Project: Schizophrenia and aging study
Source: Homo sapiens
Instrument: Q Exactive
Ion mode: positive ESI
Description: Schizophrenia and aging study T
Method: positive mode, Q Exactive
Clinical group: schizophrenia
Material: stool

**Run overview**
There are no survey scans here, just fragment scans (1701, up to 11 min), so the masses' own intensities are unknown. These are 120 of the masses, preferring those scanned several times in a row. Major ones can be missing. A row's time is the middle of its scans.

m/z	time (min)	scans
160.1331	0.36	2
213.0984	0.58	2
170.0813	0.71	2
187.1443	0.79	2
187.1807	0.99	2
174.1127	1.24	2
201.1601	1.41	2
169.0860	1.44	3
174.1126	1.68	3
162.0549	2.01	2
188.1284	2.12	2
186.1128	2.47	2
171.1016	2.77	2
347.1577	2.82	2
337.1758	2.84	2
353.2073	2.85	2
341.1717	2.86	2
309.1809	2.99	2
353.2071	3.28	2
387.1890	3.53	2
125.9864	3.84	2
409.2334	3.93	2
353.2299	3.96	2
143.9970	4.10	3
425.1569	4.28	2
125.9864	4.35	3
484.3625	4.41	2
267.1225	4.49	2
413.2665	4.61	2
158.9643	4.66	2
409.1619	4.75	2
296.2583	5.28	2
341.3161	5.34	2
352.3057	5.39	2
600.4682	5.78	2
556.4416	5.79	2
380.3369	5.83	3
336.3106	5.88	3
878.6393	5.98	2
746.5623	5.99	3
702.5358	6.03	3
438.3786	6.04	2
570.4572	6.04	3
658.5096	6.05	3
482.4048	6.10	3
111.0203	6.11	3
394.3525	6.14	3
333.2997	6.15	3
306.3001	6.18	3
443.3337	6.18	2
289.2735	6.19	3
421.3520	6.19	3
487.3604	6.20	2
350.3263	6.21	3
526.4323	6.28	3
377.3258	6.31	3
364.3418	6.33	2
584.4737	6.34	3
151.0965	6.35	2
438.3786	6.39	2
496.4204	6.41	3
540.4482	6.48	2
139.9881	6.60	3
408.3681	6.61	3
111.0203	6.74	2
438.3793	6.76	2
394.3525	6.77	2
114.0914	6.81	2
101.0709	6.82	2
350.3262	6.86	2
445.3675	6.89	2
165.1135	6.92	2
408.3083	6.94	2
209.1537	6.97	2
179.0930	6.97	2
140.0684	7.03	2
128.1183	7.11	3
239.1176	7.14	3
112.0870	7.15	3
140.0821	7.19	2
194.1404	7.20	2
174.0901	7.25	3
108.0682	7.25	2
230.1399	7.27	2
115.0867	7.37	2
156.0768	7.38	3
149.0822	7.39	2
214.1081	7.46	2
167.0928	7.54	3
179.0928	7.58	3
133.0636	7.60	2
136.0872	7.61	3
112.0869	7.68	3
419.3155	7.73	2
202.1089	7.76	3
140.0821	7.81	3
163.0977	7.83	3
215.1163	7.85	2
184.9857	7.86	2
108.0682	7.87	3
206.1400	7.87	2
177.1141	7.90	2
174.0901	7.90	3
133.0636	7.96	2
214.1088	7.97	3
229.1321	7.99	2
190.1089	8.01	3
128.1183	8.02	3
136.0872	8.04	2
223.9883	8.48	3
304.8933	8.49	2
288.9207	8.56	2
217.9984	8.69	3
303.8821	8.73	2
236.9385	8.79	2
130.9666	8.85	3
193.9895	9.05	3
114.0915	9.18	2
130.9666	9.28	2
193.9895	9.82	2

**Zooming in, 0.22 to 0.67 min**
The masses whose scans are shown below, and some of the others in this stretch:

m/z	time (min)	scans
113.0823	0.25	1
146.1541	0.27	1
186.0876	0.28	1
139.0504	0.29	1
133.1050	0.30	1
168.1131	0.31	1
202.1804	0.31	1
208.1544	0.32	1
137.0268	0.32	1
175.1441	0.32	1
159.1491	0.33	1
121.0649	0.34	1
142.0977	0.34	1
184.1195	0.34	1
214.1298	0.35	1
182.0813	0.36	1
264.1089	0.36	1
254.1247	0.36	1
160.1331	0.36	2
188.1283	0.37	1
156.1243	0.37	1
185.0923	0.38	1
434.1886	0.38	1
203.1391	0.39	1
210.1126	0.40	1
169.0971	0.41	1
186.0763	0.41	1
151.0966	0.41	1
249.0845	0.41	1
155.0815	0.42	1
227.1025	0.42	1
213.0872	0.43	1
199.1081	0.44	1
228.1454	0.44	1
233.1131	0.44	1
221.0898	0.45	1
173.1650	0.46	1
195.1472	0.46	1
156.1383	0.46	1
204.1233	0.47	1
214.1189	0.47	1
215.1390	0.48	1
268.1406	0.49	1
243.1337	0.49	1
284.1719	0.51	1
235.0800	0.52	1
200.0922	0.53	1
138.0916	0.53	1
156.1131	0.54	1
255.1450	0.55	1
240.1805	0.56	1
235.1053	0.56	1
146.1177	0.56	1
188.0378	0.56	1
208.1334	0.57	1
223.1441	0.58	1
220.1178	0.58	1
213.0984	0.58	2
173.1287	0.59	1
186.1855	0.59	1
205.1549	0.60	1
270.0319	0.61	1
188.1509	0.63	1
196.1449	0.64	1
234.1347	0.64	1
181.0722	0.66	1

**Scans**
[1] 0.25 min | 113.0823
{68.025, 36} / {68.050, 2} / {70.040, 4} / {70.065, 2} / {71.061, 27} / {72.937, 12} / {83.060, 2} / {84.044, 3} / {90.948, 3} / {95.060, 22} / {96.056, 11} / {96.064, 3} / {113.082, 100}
C4H9N4+; most likely C4H8N4 as [M+H]+. No structure assigned. Estimated probability 0.97. Class: Organonitrogen compounds.
Annotated peaks:
71.061 C3H7N2+ loss of CH2N2
96.056 C4H6N3+ loss of NH3
113.082 precursor

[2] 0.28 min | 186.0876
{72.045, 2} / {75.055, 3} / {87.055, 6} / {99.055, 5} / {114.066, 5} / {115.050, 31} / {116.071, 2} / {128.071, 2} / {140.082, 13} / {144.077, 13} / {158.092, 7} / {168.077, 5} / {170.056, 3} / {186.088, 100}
Tentative composition C7H12N3O3+. Estimated probability 0.59.
Annotated peaks:
72.045 C3H6NO+
75.055 C2H7N2O+
87.055 C3H7N2O+ loss of C4H5NO2
99.055 C4H7N2O+ loss of C3H5NO2
114.066 C4H8N3O+ loss of C3H4O2
115.050 C4H7N2O2+ loss of C3H5NO
116.071 C5H10NO2+ loss of C2H2N2O
128.071 C6H10NO2+ loss of CH2N2O
140.082 C6H10N3O+ loss of CH2O2
144.077 C5H10N3O2+ loss of C2H2O
158.092 C6H12N3O2+ loss of CO
168.077 C7H10N3O2+ loss of H2O
170.056 C6H8N3O3+ loss of CH4
186.088 precursor

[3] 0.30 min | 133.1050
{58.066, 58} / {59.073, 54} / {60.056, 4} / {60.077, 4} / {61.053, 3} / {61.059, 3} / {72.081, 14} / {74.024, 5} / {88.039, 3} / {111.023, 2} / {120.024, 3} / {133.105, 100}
Tentative composition C6H14NO2+. The selected precursor is its M+1 isotope peak. Estimated probability 0.88.

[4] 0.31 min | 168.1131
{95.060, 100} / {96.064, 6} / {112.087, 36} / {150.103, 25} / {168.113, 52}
C8H13N3O, [M+H]+, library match (level 2). SMILES CCC(=O)NCCc1c[nH]cn1.
Annotated peaks:
95.060 C5H7N2+ (piece *CCc1c[nH]cn1)
112.087 C5H10N3+ (piece *NCCc1c[nH]cn1)
150.103 C8H12N3+ loss of H2O
168.113 precursor

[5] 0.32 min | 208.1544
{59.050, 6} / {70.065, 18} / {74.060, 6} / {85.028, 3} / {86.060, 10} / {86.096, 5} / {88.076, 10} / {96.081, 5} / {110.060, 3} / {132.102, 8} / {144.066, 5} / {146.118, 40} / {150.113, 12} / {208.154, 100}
Composition C9H22NO4+; not identified further. Estimated probability 1.00.
Ranked candidates for C9H22NO4 [M]+:
0.19 tris(2-hydroxyethyl)-(2-hydroxypropyl)azanium, CC(O)C[N+](CCO)(CCO)CCO
0.81 something else
Annotated peaks:
59.050 C3H7O+
70.065 C4H8N+
74.060 C3H8NO+
85.028 C4H5O2+
86.060 C4H8NO+
86.096 C5H12N+
88.076 C4H10NO+
96.081 C6H10N+
110.060 C6H8NO+
132.102 C6H14NO2+ loss of C3H8O2
146.118 C7H16NO2+ loss of C2H6O2
150.113 C6H16NO3+ loss of C3H6O
208.154 precursor

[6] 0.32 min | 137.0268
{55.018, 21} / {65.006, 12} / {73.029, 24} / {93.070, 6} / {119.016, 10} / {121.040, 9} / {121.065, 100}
Composition C4H9O3S+; not identified further. Some main peaks are unassigned, so the spectrum may be mixed.

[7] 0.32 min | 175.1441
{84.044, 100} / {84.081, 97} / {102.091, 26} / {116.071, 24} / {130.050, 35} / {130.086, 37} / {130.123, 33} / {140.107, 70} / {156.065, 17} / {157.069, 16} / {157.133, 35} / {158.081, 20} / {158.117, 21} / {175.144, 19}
C8H19N2O2+; most likely C8H18N2O2 as [M+H]+. No structure assigned. Estimated probability 0.84.
Annotated peaks:
84.044 C4H6NO+
84.081 C5H10N+ loss of C3H9NO2
102.091 C5H12NO+ loss of C3H7NO
116.071 C5H10NO2+ loss of C3H9N
130.086 C6H12NO2+ loss of C2H7N
130.123 C7H16NO+ loss of CH3NO
140.107 C8H14NO+ loss of H2O + NH3
157.133 C8H17N2O+ loss of H2O
158.117 C8H16NO2+ loss of NH3
175.144 precursor

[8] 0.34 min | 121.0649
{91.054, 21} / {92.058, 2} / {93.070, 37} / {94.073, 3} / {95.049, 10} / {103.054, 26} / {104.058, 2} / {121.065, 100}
Composition C8H9O+; not identified further. Estimated probability 1.00.
Annotated peaks:
91.054 C7H7+ loss of CH2O
93.070 C7H9+ loss of CO
95.049 C6H7O+ loss of C2H2
103.054 C8H7+ loss of H2O
121.065 precursor

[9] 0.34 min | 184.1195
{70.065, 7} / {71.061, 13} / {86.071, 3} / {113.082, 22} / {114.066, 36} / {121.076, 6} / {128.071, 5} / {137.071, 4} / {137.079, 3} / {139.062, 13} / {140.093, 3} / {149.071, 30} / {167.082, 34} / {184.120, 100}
C7H14N5O+; most likely C7H13N5O as [M+H]+. No structure assigned. Estimated probability 0.92.
Annotated peaks:
70.065 C4H8N+
71.061 C3H7N2+
86.071 C3H8N3+ loss of C4H6N2O
113.082 C4H9N4+ loss of C3H5NO
114.066 C4H8N3O+ loss of C3H6N2
139.062 C5H7N4O+ loss of C2H7N
140.093 C5H10N5+ loss of C2H4O
184.120 precursor

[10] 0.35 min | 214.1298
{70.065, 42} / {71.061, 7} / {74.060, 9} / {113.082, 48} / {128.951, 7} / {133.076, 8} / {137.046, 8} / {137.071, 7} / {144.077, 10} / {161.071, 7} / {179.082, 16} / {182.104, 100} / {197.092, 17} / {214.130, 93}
C8H16N5O2+; most likely C8H15N5O2 as [M+H]+. No structure assigned. Estimated probability 0.96.
Annotated peaks:
70.065 C4H8N+
71.061 C3H7N2+
74.060 C3H8NO+
113.082 C4H9N4+
137.046 C5H5N4O+
137.071 C7H9N2O+ loss of CH7N3O
144.077 C5H10N3O2+ loss of C3H6N2
182.104 C7H12N5O+ loss of CH4O
214.130 precursor

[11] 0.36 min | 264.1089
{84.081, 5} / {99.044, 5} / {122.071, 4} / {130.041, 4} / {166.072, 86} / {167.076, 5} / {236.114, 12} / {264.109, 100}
C11H14N5O3+; most likely C11H13N5O3 as [M+H]+. No structure assigned. Estimated probability 0.84.
Annotated peaks:
84.081 C5H10N+
99.044 C5H7O2+
122.071 C6H8N3+
166.072 C6H8N5O+ loss of C5H6O2
236.114 C10H14N5O2+ loss of CO
264.109 precursor

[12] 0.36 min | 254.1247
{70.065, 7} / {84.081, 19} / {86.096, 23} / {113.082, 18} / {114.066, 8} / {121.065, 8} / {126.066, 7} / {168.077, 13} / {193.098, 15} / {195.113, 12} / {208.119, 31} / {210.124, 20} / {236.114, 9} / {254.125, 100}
C10H16N5O3+; most likely C10H15N5O3 as [M+H]+. No structure assigned. Estimated probability 0.80.
Annotated peaks:
70.065 C4H8N+
84.081 C5H10N+
86.096 C5H12N+
113.082 C4H9N4+
114.066 C4H8N3O+
126.066 C5H8N3O+
168.077 C7H10N3O2+ loss of C3H6N2O
208.119 C9H14N5O+ loss of CH2O2
236.114 C10H14N5O2+ loss of H2O
254.125 precursor

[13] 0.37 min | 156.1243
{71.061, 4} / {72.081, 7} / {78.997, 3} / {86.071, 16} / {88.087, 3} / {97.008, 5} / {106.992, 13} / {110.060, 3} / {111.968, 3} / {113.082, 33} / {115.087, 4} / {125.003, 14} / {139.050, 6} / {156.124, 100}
Small ions: 115.087 C5H11N2O+, 113.082 C4H9N4+, 88.087 C3H10N3+, 86.071 C3H8N3+, 71.061 C3H7N2+. No confident formula. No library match.

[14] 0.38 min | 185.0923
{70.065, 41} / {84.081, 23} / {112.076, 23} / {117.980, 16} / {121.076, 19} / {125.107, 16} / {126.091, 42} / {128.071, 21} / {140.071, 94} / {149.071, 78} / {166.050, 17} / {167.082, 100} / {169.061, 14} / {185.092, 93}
Composition C8H13N2O3+; not identified further. Estimated probability 0.96.
Annotated peaks:
70.065 C4H8N+
84.081 C5H10N+
112.076 C6H10NO+ loss of C2H3NO2
121.076 C7H9N2+ loss of CH2O2 + H2O
126.091 C7H12NO+ loss of CHNO2
128.071 C6H10NO2+ loss of C2H3NO
140.071 C7H10NO2+ loss of CH3NO
149.071 C8H9N2O+ loss of 2 H2O
167.082 C8H11N2O2+ loss of H2O
169.061 C7H9N2O3+ loss of CH4
185.092 precursor

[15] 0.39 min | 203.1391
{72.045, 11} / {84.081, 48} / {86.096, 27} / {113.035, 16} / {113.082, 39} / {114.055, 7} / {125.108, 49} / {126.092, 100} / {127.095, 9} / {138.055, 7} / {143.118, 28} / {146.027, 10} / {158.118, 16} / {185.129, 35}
Composition C9H19N2O3+; not identified further. Estimated probability 0.99.
Annotated peaks:
72.045 C3H6NO+
84.081 C5H10N+
86.096 C5H12N+
114.055 C5H8NO2+ loss of C4H11NO
125.108 C7H13N2+ loss of C2H6O3
126.092 C7H12NO+ loss of C2H7NO2
143.118 C7H15N2O+ loss of C2H4O2
158.118 C8H16NO2+ loss of CH3NO
185.129 C9H17N2O2+ loss of H2O

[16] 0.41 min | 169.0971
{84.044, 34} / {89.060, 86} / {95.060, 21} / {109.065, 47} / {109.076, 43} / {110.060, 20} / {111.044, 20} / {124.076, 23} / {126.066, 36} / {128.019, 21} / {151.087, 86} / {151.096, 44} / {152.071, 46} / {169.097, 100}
Composition C8H13N2O2+; not identified further. Estimated probability 0.98.
Annotated peaks:
84.044 C4H6NO+ loss of C4H7NO
95.060 C5H7N2+ loss of C3H6O2
109.065 C7H9O+ loss of CH4N2O
109.076 C6H9N2+ loss of C2H4O2
110.060 C6H8NO+ loss of C2H5NO
111.044 C6H7O2+ loss of C2H6N2
124.076 C7H10NO+ loss of CH3NO
151.087 C8H11N2O+ loss of H2O
152.071 C8H10NO2+ loss of NH3
169.097 precursor

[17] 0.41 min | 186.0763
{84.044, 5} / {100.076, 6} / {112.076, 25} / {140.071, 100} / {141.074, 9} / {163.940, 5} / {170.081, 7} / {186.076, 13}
Composition C8H12NO4+; not identified further. Estimated probability 1.00.
Annotated peaks:
84.044 C4H6NO+
100.076 C5H10NO+ loss of C3H2O3
112.076 C6H10NO+ loss of C2H2O3
140.071 C7H10NO2+ loss of CH2O2
186.076 precursor

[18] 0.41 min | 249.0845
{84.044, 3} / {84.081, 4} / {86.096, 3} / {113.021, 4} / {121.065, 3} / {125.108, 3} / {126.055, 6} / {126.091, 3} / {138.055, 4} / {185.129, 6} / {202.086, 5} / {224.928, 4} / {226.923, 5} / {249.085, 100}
Tentative composition C10H14N2NaO4+. Estimated probability 0.61.
Annotated peaks:
84.044 C4H6NO+
84.081 C5H10N+
86.096 C5H12N+
113.021 C3H6NaO3+
121.065 C8H9O+
125.108 C7H13N2+
126.055 C6H8NO2+
126.091 C7H12NO+
138.055 C7H8NO2+
249.085 precursor

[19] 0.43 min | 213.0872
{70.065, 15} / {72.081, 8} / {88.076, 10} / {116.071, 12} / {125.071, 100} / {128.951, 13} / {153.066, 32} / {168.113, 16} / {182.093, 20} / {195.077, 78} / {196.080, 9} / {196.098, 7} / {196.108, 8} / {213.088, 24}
C9H13N2O4+; most likely C9H12N2O4 as [M+H]+. No structure assigned. Estimated probability 0.90.
Ranked candidates for C9H12N2O4 [M+H]+:
0.12 O=C(O)CC1NC(=O)C2CCCN2C1=O
0.88 something else
Annotated peaks:
70.065 C4H8N+
72.081 C4H10N+
88.076 C4H10NO+
116.071 C5H10NO2+ loss of C4H3NO2
125.071 C6H9N2O+ loss of C3H4O3
153.066 C7H9N2O2+ loss of C2H4O2
195.077 C9H11N2O3+ loss of H2O
213.088 precursor

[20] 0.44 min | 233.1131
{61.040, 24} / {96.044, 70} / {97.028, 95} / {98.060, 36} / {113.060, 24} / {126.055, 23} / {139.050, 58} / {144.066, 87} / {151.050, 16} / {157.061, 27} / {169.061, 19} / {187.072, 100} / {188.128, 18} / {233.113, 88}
C9H17N2O5+; most likely C9H16N2O5 as [M+H]+. No structure assigned. Estimated probability 0.94.
Annotated peaks:
96.044 C5H6NO+
97.028 C5H5O2+
98.060 C5H8NO+
113.060 C6H9O2+
126.055 C6H8NO2+
139.050 C6H7N2O2+
144.066 C6H10NO3+ loss of C3H7NO2
151.050 C7H7N2O2+
157.061 C6H9N2O3+ loss of C3H8O2
169.061 C7H9N2O3+
187.072 C7H11N2O4+ loss of C2H6O
233.113 precursor

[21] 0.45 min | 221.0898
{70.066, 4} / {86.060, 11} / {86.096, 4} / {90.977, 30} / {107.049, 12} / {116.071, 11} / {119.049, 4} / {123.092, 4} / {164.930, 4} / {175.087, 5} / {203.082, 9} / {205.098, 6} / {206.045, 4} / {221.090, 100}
Composition C9H14N2NaO3+; not identified further. Another ion of the same compound would help confirm this.

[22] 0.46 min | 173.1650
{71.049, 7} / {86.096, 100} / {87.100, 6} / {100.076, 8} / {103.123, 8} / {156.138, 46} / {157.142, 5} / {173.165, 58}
C9H21N2O+; most likely C9H20N2O as [M+H]+. No structure assigned. Estimated probability 0.99. Class: Carboximidic acids and derivatives.
Ranked candidates for C9H20N2O [M+H]+:
0.11 N-(5-aminopentyl)butanamide, CCCC(=O)NCCCCCN (in silico)
0.05 N-(5-aminopentyl)-2-methylpropanamide, CC(C)C(=O)NCCCCCN
0.84 something else
Annotated peaks:
71.049 C4H7O+
86.096 C5H12N+ loss of C4H9NO
100.076 C5H10NO+ loss of C4H11N
103.123 C5H15N2+ loss of C4H6O
156.138 C9H18NO+ loss of NH3
173.165 precursor

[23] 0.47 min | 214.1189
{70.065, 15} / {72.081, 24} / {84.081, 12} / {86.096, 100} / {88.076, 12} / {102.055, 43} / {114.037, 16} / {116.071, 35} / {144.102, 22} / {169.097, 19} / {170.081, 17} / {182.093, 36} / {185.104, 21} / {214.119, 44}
C9H16N3O3+; most likely C9H15N3O3 as [M+H]+. No structure assigned. Estimated probability 0.88.
Annotated peaks:
70.065 C4H8N+
72.081 C4H10N+
84.081 C5H10N+
86.096 C5H12N+
88.076 C4H10NO+
102.055 C4H8NO2+
116.071 C5H10NO2+ loss of C4H6N2O
144.102 C7H14NO2+ loss of C2H2N2O
169.097 C8H13N2O2+ loss of CH3NO
170.081 C8H12NO3+ loss of CH4N2
182.093 C8H12N3O2+ loss of CH4O
214.119 precursor

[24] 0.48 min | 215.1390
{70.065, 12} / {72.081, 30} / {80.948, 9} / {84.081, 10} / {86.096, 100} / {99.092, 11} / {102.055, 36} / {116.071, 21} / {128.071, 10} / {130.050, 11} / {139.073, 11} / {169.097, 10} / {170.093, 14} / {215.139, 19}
C10H19N2O3+; most likely C10H18N2O3 as [M+H]+. No structure assigned. Estimated probability 0.91.
Annotated peaks:
70.065 C4H8N+
72.081 C4H10N+
84.081 C5H10N+
86.096 C5H12N+
99.092 C5H11N2+
102.055 C4H8NO2+
116.071 C5H10NO2+ loss of C5H9NO
128.071 C6H10NO2+ loss of C4H9NO
130.050 C5H8NO3+ loss of C5H11N
169.097 C8H13N2O2+ loss of C2H6O
215.139 precursor

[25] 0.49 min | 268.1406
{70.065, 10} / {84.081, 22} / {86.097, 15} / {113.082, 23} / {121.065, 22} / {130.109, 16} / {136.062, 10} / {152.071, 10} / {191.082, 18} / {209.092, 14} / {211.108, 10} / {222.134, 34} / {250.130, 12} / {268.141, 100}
Tentative composition C11H18N5O3+. Estimated probability 0.86.
Ranked candidates for C11H17N5O3 [M+H]+:
0.18 Cafaminol, CN(CCO)c1nc2c(c(=O)n(C)c(=O)n2C)n1C
0.82 something else
Annotated peaks:
70.065 C4H8N+
84.081 C5H10N+
86.097 C5H12N+
113.082 C4H9N4+
121.065 C8H9O+
136.062 C5H6N5+
152.071 C8H10NO2+
191.082 C10H11N2O2+ loss of CH7N3O
209.092 C10H13N2O3+ loss of CH5N3
211.108 C10H15N2O3+ loss of CH3N3
222.134 C10H16N5O+ loss of CH2O2
250.130 C11H16N5O2+ loss of H2O
268.141 precursor

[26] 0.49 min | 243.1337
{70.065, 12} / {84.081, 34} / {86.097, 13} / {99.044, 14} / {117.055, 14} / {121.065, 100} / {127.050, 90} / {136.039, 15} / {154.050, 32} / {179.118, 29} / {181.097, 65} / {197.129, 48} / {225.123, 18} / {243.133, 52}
C11H19N2O4+; most likely C11H18N2O4 as [M+H]+. No structure assigned. Estimated probability 0.84.
Annotated peaks:
70.065 C4H8N+
84.081 C5H10N+
86.097 C5H12N+
99.044 C5H7O2+
117.055 C5H9O3+
121.065 C8H9O+
127.050 C5H7N2O2+
154.050 C7H8NO3+ loss of C4H11NO
179.118 C10H15N2O+ loss of CH2O2 + H2O
181.097 C9H13N2O2+ loss of C2H6O2
197.129 C10H17N2O2+ loss of CH2O2
225.123 C11H17N2O3+ loss of H2O
243.133 precursor

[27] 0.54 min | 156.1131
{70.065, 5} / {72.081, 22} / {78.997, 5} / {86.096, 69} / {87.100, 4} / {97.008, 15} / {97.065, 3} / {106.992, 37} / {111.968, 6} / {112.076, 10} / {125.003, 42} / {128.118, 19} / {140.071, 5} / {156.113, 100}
Composition C7H14N3O+; not identified further. Estimated probability 0.95.
Annotated peaks:
70.065 C4H8N+ loss of C3H6N2O
72.081 C4H10N+ loss of C3H4N2O
86.096 C5H12N+ loss of C2H2N2O
97.065 C6H9O+ loss of CH5N3
112.076 C6H10NO+ loss of CH4N2
128.118 C6H14N3+ loss of CO
156.113 precursor

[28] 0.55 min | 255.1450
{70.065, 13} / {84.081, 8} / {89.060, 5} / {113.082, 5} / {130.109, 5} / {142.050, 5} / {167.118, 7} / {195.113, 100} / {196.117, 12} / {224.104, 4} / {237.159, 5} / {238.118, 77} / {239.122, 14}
Composition C11H19N4O3+; not identified further. Estimated probability 0.96.
Annotated peaks:
70.065 C4H8N+
84.081 C5H10N+
113.082 C4H9N4+
142.050 C6H8NO3+
167.118 C9H15N2O+ loss of C2H4N2O2
195.113 C10H15N2O2+ loss of CH4N2O
224.104 C10H14N3O3+ loss of CH5N
238.118 C11H16N3O3+ loss of NH3

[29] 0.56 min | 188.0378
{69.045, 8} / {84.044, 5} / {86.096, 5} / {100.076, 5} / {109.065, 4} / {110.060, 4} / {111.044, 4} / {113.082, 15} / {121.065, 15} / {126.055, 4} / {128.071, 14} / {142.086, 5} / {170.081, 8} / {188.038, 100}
Small ions: 128.071 C6H10NO2+, 126.055 C6H8NO2+, 111.044 C6H7O2+, 110.060 C6H8NO+, 109.065 C7H9O+, 100.076 C5H10NO+, 84.044 C4H6NO+. No confident formula. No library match.

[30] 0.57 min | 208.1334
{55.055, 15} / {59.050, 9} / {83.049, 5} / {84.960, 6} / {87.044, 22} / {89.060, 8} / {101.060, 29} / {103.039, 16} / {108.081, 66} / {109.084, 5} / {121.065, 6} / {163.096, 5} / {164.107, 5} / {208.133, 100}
Composition C12H18NO2+; not identified further. Estimated probability 1.00.
Annotated peaks:
55.055 C4H7+
59.050 C3H7O+
83.049 C5H7O+
87.044 C4H7O2+
101.060 C5H9O2+
108.081 C7H10N+
121.065 C8H9O+ loss of C4H9NO
164.107 C10H14NO+ loss of C2H4O
208.133 precursor

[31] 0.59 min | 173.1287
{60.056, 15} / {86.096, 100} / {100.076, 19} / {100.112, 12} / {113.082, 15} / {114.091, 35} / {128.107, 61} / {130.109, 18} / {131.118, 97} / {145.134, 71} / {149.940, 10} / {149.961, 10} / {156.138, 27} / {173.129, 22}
C8H17N2O2+; most likely C8H16N2O2 as [M+H]+. No structure assigned. Estimated probability 0.97. Class: Carboxylic acids and derivatives.
Ranked candidates for C8H16N2O2 [M+H]+:
0.13 N-(5-formamidopentyl)acetamide, CC(=O)NCCCCCNC=O (in silico)
0.87 something else
Annotated peaks:
86.096 C5H12N+ loss of C3H5NO2
100.076 C5H10NO+ loss of C3H7NO
100.112 C6H14N+ loss of C2H3NO2
114.091 C6H12NO+ loss of C2H5NO
128.107 C7H14NO+ loss of CH3NO
131.118 C6H15N2O+ loss of C2H2O
145.134 C7H17N2O+ loss of CO
173.129 precursor

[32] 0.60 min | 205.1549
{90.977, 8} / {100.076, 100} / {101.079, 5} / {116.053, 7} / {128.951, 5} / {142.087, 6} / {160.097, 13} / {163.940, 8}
Tentative composition C9H21N2O3+. Another ion of the same compound would help confirm this. Estimated probability 0.58.
Annotated peaks:
100.076 C5H10NO+
142.087 C7H12NO2+
160.097 C7H14NO3+ loss of C2H7N

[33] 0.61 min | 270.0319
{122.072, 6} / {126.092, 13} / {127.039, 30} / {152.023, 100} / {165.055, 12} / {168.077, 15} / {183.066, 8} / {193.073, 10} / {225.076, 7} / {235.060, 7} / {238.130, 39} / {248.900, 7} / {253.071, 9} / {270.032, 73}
Tentatively Emtricitabine, Nc1nc(=O)n(C2CSC(CO)O2)cc1F (C8H10FN3O3S, [M+Na]+). Estimated probability 0.58. Class: Nucleoside and nucleotide analogues.
Ranked candidates for C8H10FN3O3S [M+Na]+:
0.58 Emtricitabine, Nc1nc(=O)n(C2CSC(CO)O2)cc1F
0.42 something else
Annotated peaks:
127.039 C6H7O3+
152.023 C4H4FN3NaO+
168.077 C7H10N3O2+
270.032 precursor

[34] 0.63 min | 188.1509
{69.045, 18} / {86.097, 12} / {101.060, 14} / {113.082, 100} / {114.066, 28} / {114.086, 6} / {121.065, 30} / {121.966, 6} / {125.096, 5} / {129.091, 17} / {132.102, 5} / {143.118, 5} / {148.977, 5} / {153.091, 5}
Small ions: 132.102 C6H14NO2+, 129.091 C7H13O2+, 114.066 C4H8N3O+, 113.082 C4H9N4+, 69.045 C3H5N2+. No confident formula. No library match.

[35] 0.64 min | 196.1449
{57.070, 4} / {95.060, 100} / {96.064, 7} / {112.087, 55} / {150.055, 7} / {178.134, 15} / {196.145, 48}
C10H18N3O+; most likely C10H17N3O as [M+H]+. No structure assigned. Estimated probability 0.99. Class: Fatty Acyls.
Annotated peaks:
57.070 C4H9+
95.060 C5H7N2+
112.087 C5H10N3+ loss of C5H8O
178.134 C10H16N3+ loss of H2O
196.145 precursor

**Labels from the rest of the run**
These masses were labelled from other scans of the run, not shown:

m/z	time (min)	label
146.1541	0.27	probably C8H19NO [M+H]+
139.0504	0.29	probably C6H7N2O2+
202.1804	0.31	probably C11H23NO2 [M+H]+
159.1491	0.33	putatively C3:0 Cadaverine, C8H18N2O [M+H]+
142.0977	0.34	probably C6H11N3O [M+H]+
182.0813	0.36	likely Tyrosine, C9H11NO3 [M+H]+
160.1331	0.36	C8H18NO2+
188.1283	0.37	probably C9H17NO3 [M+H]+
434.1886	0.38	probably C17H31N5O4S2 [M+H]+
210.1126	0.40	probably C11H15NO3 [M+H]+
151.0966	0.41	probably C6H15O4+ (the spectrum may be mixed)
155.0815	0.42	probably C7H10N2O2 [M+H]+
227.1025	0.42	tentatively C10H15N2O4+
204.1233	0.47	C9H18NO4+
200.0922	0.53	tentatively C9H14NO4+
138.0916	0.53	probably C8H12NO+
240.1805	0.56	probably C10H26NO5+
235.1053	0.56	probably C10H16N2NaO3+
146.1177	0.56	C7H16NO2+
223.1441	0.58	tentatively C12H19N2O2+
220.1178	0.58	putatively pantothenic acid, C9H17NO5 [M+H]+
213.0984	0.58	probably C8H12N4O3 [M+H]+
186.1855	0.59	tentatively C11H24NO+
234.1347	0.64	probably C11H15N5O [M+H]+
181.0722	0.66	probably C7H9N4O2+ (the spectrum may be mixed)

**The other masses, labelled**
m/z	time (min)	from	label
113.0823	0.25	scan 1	probably C4H8N4 [M+H]+
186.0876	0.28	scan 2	tentatively C7H12N3O3+
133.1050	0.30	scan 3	perhaps an isotope peak of C6H14NO2+
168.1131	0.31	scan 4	putatively CCC(=O)NCCc1c[nH]cn1, C8H13N3O [M+H]+
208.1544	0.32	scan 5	C9H22NO4+
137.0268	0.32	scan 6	probably C4H9O3S+ (the spectrum may be mixed)
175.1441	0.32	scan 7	probably C8H18N2O2 [M+H]+
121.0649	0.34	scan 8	C8H9O+
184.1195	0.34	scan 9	probably C7H13N5O [M+H]+
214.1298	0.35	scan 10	probably C8H15N5O2 [M+H]+
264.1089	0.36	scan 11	probably C11H13N5O3 [M+H]+
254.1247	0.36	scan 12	probably C10H15N5O3 [M+H]+
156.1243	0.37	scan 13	unassigned
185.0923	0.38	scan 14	C8H13N2O3+
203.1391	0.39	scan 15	C9H19N2O3+
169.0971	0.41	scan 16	C8H13N2O2+
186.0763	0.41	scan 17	C8H12NO4+
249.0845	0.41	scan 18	tentatively C10H14N2NaO4+
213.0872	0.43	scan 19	probably C9H12N2O4 [M+H]+
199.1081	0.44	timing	probably [M+NH4]+ of the molecule that gives 182.0813 (likely Tyrosine)
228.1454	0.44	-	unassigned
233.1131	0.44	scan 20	probably C9H16N2O5 [M+H]+
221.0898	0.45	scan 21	probably C9H14N2NaO3+
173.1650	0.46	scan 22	probably C9H20N2O [M+H]+
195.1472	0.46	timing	probably [M+Na]+ of the molecule that gives 173.1650 (C9H20N2O)
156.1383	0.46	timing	probably [M+H-NH3]+ of the molecule that gives 173.1650 (C9H20N2O)
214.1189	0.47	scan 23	probably C9H15N3O3 [M+H]+
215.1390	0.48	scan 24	probably C10H18N2O3 [M+H]+
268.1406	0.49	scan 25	tentatively C11H18N5O3+
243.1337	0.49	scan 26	probably C11H18N2O4 [M+H]+
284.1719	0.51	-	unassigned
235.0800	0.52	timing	probably [M+Na]+ of the molecule that gives 213.0984 (C8H12N4O3)
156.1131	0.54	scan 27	C7H14N3O+
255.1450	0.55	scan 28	C11H19N4O3+
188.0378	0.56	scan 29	unassigned
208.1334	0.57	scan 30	C12H18NO2+
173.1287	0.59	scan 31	probably C8H16N2O2 [M+H]+
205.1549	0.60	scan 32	tentatively C9H21N2O3+
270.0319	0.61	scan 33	tentatively Emtricitabine, C8H10FN3O3S [M+Na]+
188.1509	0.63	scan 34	unassigned
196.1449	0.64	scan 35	probably C10H17N3O [M+H]+

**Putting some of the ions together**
- At 0.36 min, 2 masses probably come from one molecule, likely Tyrosine (C9H11NO3): 182.0813 [M+H]+ and 199.1081 [M+NH4]+.
- At 0.46 min, 3 masses probably come from one molecule, C9H20N2O: 173.1650 [M+H]+, 195.1472 [M+Na]+ and 156.1383 [M+H-NH3]+.
- At 0.58 min, 2 masses probably come from one molecule, C8H12N4O3: 213.0984 [M+H]+ and 235.0800 [M+Na]+.